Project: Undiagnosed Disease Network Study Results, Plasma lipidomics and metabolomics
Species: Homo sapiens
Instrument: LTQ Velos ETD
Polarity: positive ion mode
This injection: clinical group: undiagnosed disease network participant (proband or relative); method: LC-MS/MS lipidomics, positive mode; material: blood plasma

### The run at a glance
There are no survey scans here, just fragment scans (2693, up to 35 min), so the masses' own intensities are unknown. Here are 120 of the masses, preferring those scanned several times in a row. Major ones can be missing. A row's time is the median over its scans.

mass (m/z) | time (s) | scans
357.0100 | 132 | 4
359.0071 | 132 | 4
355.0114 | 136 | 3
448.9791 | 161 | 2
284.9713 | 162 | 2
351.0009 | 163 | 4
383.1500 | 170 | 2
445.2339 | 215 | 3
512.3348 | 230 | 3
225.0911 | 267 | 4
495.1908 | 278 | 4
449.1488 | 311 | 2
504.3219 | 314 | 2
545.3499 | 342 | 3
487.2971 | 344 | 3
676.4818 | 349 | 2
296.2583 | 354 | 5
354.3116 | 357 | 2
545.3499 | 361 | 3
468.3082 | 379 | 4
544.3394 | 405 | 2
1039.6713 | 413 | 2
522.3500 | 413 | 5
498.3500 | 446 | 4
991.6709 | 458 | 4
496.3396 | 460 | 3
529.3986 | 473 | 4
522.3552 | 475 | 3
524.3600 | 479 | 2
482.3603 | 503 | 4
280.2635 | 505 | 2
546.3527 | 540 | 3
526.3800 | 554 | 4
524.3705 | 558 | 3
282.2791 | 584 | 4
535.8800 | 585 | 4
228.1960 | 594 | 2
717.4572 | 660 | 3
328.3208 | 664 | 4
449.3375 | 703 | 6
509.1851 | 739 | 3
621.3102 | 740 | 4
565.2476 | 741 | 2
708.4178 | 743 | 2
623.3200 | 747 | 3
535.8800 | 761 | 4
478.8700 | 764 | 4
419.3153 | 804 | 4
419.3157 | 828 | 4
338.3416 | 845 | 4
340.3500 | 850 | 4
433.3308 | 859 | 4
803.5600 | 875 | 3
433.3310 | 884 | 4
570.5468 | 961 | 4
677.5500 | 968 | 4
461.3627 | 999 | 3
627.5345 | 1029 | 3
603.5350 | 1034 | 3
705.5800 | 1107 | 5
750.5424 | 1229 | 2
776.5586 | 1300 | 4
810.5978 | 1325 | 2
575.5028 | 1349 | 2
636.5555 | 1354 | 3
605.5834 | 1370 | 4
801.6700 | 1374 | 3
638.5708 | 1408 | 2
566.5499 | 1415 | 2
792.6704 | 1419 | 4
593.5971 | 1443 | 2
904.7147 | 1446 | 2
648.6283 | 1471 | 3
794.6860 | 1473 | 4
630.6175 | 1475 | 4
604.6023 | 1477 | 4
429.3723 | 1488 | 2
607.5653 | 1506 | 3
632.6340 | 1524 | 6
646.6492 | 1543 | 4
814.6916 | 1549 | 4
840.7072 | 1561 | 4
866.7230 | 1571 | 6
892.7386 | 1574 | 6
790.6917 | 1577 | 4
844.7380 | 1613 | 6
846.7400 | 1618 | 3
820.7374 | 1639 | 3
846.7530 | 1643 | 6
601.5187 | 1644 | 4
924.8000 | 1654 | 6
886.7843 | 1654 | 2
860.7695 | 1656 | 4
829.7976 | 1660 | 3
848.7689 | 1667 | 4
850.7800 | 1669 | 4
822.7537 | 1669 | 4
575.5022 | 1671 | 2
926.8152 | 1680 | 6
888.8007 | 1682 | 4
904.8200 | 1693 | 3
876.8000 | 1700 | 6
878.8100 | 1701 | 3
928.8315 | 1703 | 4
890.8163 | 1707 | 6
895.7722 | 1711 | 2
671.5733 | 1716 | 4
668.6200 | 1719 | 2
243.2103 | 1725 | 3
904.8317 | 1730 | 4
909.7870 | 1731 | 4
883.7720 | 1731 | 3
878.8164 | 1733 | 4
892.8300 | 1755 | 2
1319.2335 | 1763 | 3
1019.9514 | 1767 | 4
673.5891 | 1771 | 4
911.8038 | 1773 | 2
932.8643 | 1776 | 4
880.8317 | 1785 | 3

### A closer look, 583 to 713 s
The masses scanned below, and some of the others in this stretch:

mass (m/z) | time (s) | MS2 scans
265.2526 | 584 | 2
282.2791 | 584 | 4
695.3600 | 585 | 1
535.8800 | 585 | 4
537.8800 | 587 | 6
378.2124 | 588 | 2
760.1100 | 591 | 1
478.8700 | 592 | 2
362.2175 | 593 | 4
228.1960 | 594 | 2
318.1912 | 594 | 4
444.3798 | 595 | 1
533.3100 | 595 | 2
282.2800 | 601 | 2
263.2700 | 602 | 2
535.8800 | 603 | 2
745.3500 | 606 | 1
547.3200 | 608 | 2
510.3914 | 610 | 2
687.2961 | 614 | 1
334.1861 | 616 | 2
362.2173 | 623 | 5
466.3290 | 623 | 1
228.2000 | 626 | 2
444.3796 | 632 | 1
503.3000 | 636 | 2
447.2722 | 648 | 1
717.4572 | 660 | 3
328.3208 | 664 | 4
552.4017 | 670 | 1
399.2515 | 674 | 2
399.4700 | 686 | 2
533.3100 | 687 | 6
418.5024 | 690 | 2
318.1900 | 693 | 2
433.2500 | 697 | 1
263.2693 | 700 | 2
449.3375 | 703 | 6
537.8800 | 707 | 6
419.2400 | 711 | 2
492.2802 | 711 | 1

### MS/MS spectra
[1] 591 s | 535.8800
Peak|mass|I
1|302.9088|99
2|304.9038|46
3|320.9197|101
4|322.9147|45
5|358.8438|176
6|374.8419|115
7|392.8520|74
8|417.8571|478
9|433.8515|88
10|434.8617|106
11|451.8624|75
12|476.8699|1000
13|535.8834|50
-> Likely inorganic or metal-containing ion.

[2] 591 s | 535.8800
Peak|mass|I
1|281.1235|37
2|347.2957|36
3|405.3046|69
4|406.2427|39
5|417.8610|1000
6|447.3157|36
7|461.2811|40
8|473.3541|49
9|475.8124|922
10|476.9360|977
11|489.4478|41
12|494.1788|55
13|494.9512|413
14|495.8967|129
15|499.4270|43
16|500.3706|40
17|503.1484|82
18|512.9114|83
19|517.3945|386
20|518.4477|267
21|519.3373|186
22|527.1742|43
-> Likely inorganic or metal-containing ion. This scan alone may not settle the call.

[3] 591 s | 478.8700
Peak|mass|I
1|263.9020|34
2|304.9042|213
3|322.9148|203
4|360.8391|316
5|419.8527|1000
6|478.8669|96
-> Likely inorganic or metal-containing ion.

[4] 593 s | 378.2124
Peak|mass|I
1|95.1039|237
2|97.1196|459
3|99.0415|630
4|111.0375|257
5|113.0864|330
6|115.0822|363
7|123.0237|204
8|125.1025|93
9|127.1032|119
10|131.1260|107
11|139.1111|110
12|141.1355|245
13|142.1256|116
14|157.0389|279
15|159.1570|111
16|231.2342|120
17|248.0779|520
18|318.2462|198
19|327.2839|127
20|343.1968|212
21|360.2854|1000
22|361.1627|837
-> Ion formula probably C17H32NO8+. This scan alone may not settle the call.

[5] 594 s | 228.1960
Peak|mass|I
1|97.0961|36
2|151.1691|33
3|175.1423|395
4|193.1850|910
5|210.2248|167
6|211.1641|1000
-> Ion formula probably C13H26NO2+. This scan alone may not settle the call. Much of the strong signal is not assigned to this ion.

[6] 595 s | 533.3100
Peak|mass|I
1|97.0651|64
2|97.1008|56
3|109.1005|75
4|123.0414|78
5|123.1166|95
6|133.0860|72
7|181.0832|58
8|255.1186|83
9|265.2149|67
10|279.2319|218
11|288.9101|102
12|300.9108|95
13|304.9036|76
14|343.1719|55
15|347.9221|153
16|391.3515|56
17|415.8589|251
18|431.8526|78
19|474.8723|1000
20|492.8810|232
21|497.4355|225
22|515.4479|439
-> Ion formula probably C30H45O8+. This scan alone may not settle the call. Much of the strong signal is not assigned to this ion.

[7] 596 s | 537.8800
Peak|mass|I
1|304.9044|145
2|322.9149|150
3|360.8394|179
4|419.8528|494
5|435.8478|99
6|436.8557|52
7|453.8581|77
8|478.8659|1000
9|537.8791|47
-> Likely inorganic or metal-containing ion.

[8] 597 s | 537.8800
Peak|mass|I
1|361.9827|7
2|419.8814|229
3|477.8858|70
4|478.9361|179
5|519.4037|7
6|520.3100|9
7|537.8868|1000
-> Likely inorganic or metal-containing ion. This scan alone may not settle the call.

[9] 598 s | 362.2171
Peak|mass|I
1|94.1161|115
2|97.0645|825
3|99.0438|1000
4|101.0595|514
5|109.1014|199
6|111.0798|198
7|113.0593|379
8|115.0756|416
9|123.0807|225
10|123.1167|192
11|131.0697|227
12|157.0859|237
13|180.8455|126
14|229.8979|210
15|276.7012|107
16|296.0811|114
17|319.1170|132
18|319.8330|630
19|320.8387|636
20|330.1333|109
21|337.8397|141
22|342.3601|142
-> Likely formula C17H28O7 ([M+NH4]+, ion C17H32NO7+). This scan alone may not settle the call.
Peaks: 97.0645: C6H9O+; 99.0438: C5H7O2+; 101.0595: C5H9O2+; 109.1014: C8H13+; 111.0798: C7H11O+; 113.0593: C6H9O2+; 115.0756: C6H11O2+; 123.0807: C8H11O+; 123.1167: C9H15+; 131.0697: C6H11O3+; 157.0859: C8H13O3+

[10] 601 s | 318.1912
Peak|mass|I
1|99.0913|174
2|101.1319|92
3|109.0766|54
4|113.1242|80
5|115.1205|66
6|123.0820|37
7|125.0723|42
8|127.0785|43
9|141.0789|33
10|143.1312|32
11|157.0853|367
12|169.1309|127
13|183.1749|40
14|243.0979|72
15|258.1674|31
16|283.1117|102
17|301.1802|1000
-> The ion is C15H28NO6+. This scan alone may not settle the call. Much of the strong signal is not assigned to this ion.

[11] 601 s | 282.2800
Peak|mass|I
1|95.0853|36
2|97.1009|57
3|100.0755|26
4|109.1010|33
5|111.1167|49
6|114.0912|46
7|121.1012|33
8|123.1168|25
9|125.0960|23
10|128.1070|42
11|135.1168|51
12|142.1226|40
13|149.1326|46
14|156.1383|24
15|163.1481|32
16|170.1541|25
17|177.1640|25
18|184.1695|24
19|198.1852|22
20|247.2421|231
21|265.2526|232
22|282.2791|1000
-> Tentatively the lipid FA 18:1 amide (C18H35NO, [M+H]+).
Peaks: 95.0853: C7H11+; 97.1009: C7H13+; 100.0755: C5H10NO+; 109.1010: C8H13+; 111.1167: C8H15+; 114.0912: C6H12NO+; 121.1012: C9H13+; 123.1168: C9H15+; 125.0960: C8H13O+; 128.1070: C7H14NO+; 135.1168: C10H15+; 142.1226: C8H16NO+; 149.1326: C11H17+; 156.1383: C9H18NO+; 170.1541: C10H20NO+; 184.1695: C11H22NO+ (loss of C7H14); 198.1852: C12H24NO+ (loss of C6H12); 247.2421: C18H31+ (loss of H2O + NH3); 265.2526: C18H33O+ (loss of NH3); 282.2791: C18H36NO+ (precursor)

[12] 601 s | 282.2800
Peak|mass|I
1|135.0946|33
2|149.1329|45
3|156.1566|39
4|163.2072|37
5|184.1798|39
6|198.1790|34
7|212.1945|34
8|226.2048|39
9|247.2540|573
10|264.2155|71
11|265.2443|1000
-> Ion formula probably C18H36NO+. This scan alone may not settle the call. Much of the strong signal is not assigned to this ion.

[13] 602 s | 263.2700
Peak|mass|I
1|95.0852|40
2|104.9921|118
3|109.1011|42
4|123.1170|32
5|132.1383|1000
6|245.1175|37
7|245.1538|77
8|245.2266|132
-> Ion formula probably C14H35N2O2+.
Peaks: 95.0852: C7H11+; 109.1011: C8H13+; 132.1383: C7H18NO+

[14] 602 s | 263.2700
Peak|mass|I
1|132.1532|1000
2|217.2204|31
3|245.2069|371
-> Ion formula probably C14H35N2O2+. This scan alone may not settle the call. Much of the strong signal is not assigned to this ion.

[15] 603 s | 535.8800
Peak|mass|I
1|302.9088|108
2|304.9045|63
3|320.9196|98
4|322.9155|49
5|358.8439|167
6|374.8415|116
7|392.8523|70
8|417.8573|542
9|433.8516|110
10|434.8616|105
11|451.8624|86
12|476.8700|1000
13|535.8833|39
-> Likely inorganic or metal-containing ion.

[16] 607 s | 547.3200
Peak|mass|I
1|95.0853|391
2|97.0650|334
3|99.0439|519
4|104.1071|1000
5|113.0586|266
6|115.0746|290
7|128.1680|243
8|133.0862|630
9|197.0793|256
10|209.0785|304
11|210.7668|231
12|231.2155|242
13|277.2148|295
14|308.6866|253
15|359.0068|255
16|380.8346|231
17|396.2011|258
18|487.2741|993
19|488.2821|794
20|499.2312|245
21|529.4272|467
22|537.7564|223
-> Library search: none. No confident formula. Low-mass fragments fit 133.0862 C6H13O3+, 104.1071 C5H14NO+, 99.0439 C5H7O2+, 97.0650 C6H9O+, 95.0853 C7H11+.

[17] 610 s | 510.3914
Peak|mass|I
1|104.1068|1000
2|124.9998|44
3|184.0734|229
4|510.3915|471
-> Probably LPC O-18:0, C26H56NO6P, as [M+H]+.
Peaks: 104.1068: C5H14NO+; 124.9998: C2H6O4P+; 184.0734: C5H15NO4P+; 510.3915: C26H57NO6P+ (precursor)

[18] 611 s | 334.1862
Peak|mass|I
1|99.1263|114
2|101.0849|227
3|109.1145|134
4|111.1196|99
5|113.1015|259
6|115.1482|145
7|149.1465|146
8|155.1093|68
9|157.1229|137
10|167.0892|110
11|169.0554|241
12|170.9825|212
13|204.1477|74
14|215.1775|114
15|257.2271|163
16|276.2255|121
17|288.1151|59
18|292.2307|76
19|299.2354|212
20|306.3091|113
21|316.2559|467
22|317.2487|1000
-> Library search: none. No confident formula. Low-mass fragments fit 157.1229 C9H17O2+, 115.1482 C8H19+.

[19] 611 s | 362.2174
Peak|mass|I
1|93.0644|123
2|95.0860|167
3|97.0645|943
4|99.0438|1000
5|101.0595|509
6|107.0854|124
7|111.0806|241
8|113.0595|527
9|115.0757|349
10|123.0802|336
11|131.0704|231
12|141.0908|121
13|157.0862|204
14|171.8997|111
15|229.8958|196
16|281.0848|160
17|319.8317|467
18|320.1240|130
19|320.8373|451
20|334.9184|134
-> Likely formula C17H28O7 ([M+NH4]+, ion C17H32NO7+).
Peaks: 95.0860: C7H11+; 97.0645: C6H9O+; 99.0438: C5H7O2+; 101.0595: C5H9O2+; 107.0854: C8H11+; 111.0806: C7H11O+; 113.0595: C6H9O2+; 115.0757: C6H11O2+; 123.0802: C8H11O+; 131.0704: C6H11O3+; 141.0908: C8H13O2+; 157.0862: C8H13O3+

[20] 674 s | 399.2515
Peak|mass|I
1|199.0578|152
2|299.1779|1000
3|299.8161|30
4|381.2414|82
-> Likely Tri(butoxyethyl)phosphate, CCCCOCCOP(=O)(OCCOCCCC)OCCOCCCC (C18H39O7P, [M+H]+). Class: Organic phosphoric acids and derivatives. This scan alone may not settle the call.
Candidates for C18H39O7P [M+H]+, with the chance of each: 85% Tri(butoxyethyl)phosphate, CCCCOCCOP(=O)(OCCOCCCC)OCCOCCCC; 15% none of these
Peaks: 299.1779: C16H28O3P+; 381.2414: C18H38O6P+ (loss of H2O)

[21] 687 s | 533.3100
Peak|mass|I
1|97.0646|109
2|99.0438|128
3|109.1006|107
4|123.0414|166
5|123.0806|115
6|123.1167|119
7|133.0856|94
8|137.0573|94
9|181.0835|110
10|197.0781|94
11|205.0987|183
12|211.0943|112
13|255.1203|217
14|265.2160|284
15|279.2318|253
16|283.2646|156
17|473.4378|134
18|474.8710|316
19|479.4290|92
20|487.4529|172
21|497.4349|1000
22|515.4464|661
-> Ion formula probably C30H45O8+. This scan alone may not settle the call.

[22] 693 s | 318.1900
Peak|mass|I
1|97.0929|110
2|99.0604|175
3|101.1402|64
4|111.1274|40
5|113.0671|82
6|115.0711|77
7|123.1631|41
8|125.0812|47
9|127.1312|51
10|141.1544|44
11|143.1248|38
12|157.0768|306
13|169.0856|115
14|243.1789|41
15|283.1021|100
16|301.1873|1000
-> The ion is C15H28NO6+. This scan alone may not settle the call.
Peaks: 169.0856: C9H13O3+

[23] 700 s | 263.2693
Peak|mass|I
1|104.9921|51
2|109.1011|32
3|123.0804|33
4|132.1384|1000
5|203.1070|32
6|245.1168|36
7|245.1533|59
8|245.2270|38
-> Ion formula probably C14H35N2O2+.
Peaks: 132.1384: C7H18NO+

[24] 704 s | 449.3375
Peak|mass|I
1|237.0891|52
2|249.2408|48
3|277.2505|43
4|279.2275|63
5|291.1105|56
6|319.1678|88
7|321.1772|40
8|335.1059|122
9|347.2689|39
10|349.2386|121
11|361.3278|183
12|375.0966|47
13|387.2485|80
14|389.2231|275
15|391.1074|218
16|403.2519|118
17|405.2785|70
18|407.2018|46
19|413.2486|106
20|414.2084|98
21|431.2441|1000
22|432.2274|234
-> Ion formula probably C26H45N2O4+. This scan alone may not settle the call.

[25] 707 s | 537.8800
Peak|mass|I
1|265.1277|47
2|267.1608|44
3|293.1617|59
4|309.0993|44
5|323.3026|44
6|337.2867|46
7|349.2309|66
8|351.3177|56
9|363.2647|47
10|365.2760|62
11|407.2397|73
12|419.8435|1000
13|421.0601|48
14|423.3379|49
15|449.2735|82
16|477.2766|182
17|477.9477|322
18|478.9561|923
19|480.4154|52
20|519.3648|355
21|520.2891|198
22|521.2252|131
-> Likely inorganic or metal-containing ion. This scan alone may not settle the call.

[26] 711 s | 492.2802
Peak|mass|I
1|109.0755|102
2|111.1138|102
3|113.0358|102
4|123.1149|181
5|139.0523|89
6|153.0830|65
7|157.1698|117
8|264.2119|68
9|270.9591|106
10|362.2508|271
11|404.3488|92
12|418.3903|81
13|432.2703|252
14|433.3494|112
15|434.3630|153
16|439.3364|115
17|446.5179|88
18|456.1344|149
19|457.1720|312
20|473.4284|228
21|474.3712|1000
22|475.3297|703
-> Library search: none. No confident formula. Low-mass fragments fit 157.1698 C9H21N2+, 109.0755 C6H9N2+.

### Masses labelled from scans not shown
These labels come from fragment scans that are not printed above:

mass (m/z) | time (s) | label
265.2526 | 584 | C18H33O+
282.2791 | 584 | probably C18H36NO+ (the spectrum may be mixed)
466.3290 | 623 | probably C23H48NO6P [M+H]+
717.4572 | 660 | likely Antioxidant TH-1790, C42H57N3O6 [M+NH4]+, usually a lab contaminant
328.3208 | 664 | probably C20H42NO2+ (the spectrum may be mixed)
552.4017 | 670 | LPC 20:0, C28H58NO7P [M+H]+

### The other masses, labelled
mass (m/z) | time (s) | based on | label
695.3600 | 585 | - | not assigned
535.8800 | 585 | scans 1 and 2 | probably an inorganic or metal-containing ion
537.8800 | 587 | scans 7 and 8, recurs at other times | probably an inorganic or metal-containing ion (perhaps background, or a peak's tail)
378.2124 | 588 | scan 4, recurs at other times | tentatively C17H32NO8+ (perhaps background, or a peak's tail)
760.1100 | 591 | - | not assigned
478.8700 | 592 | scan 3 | probably an inorganic or metal-containing ion
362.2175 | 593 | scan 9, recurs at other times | probably C17H28O7 [M+NH4]+ (perhaps background, or a peak's tail)
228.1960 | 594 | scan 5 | tentatively C13H26NO2+ (the spectrum may be mixed)
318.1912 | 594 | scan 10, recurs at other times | probably C15H28NO6+ (the spectrum may be mixed) (perhaps background, or a peak's tail)
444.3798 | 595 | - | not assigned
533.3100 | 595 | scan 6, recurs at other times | tentatively C30H45O8+ (the spectrum may be mixed) (perhaps background, or a peak's tail)
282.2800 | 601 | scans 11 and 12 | tentatively FA 18:1 amide, C18H35NO [M+H]+, usually a lab contaminant
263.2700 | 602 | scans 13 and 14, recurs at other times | tentatively C14H35N2O2+ (perhaps background, or a peak's tail)
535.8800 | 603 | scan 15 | probably an inorganic or metal-containing ion
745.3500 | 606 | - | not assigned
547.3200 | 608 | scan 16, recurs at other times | not assigned (perhaps background, or a peak's tail)
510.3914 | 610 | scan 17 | likely LPC O-18:0, C26H56NO6P [M+H]+
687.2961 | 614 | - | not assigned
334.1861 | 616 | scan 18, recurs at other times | not assigned (perhaps background, or a peak's tail)
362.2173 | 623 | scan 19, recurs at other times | probably C17H28O7 [M+NH4]+ (perhaps background, or a peak's tail)
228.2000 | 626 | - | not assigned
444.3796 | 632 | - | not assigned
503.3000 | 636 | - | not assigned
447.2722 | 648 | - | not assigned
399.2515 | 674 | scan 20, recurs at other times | likely Tri(butoxyethyl)phosphate, C18H39O7P [M+H]+, usually a lab contaminant (perhaps background, or a peak's tail)
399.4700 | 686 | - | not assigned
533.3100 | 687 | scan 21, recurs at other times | tentatively C30H45O8+ (perhaps background, or a peak's tail)
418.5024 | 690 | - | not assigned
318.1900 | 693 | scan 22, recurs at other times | probably C15H28NO6+ (perhaps background, or a peak's tail)
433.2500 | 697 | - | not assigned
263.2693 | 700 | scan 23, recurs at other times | tentatively C14H35N2O2+ (perhaps background, or a peak's tail)
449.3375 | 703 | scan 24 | tentatively C26H45N2O4+
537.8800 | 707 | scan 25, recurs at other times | probably an inorganic or metal-containing ion (perhaps background, or a peak's tail)
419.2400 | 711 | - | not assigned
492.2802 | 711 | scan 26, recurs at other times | not assigned (perhaps background, or a peak's tail)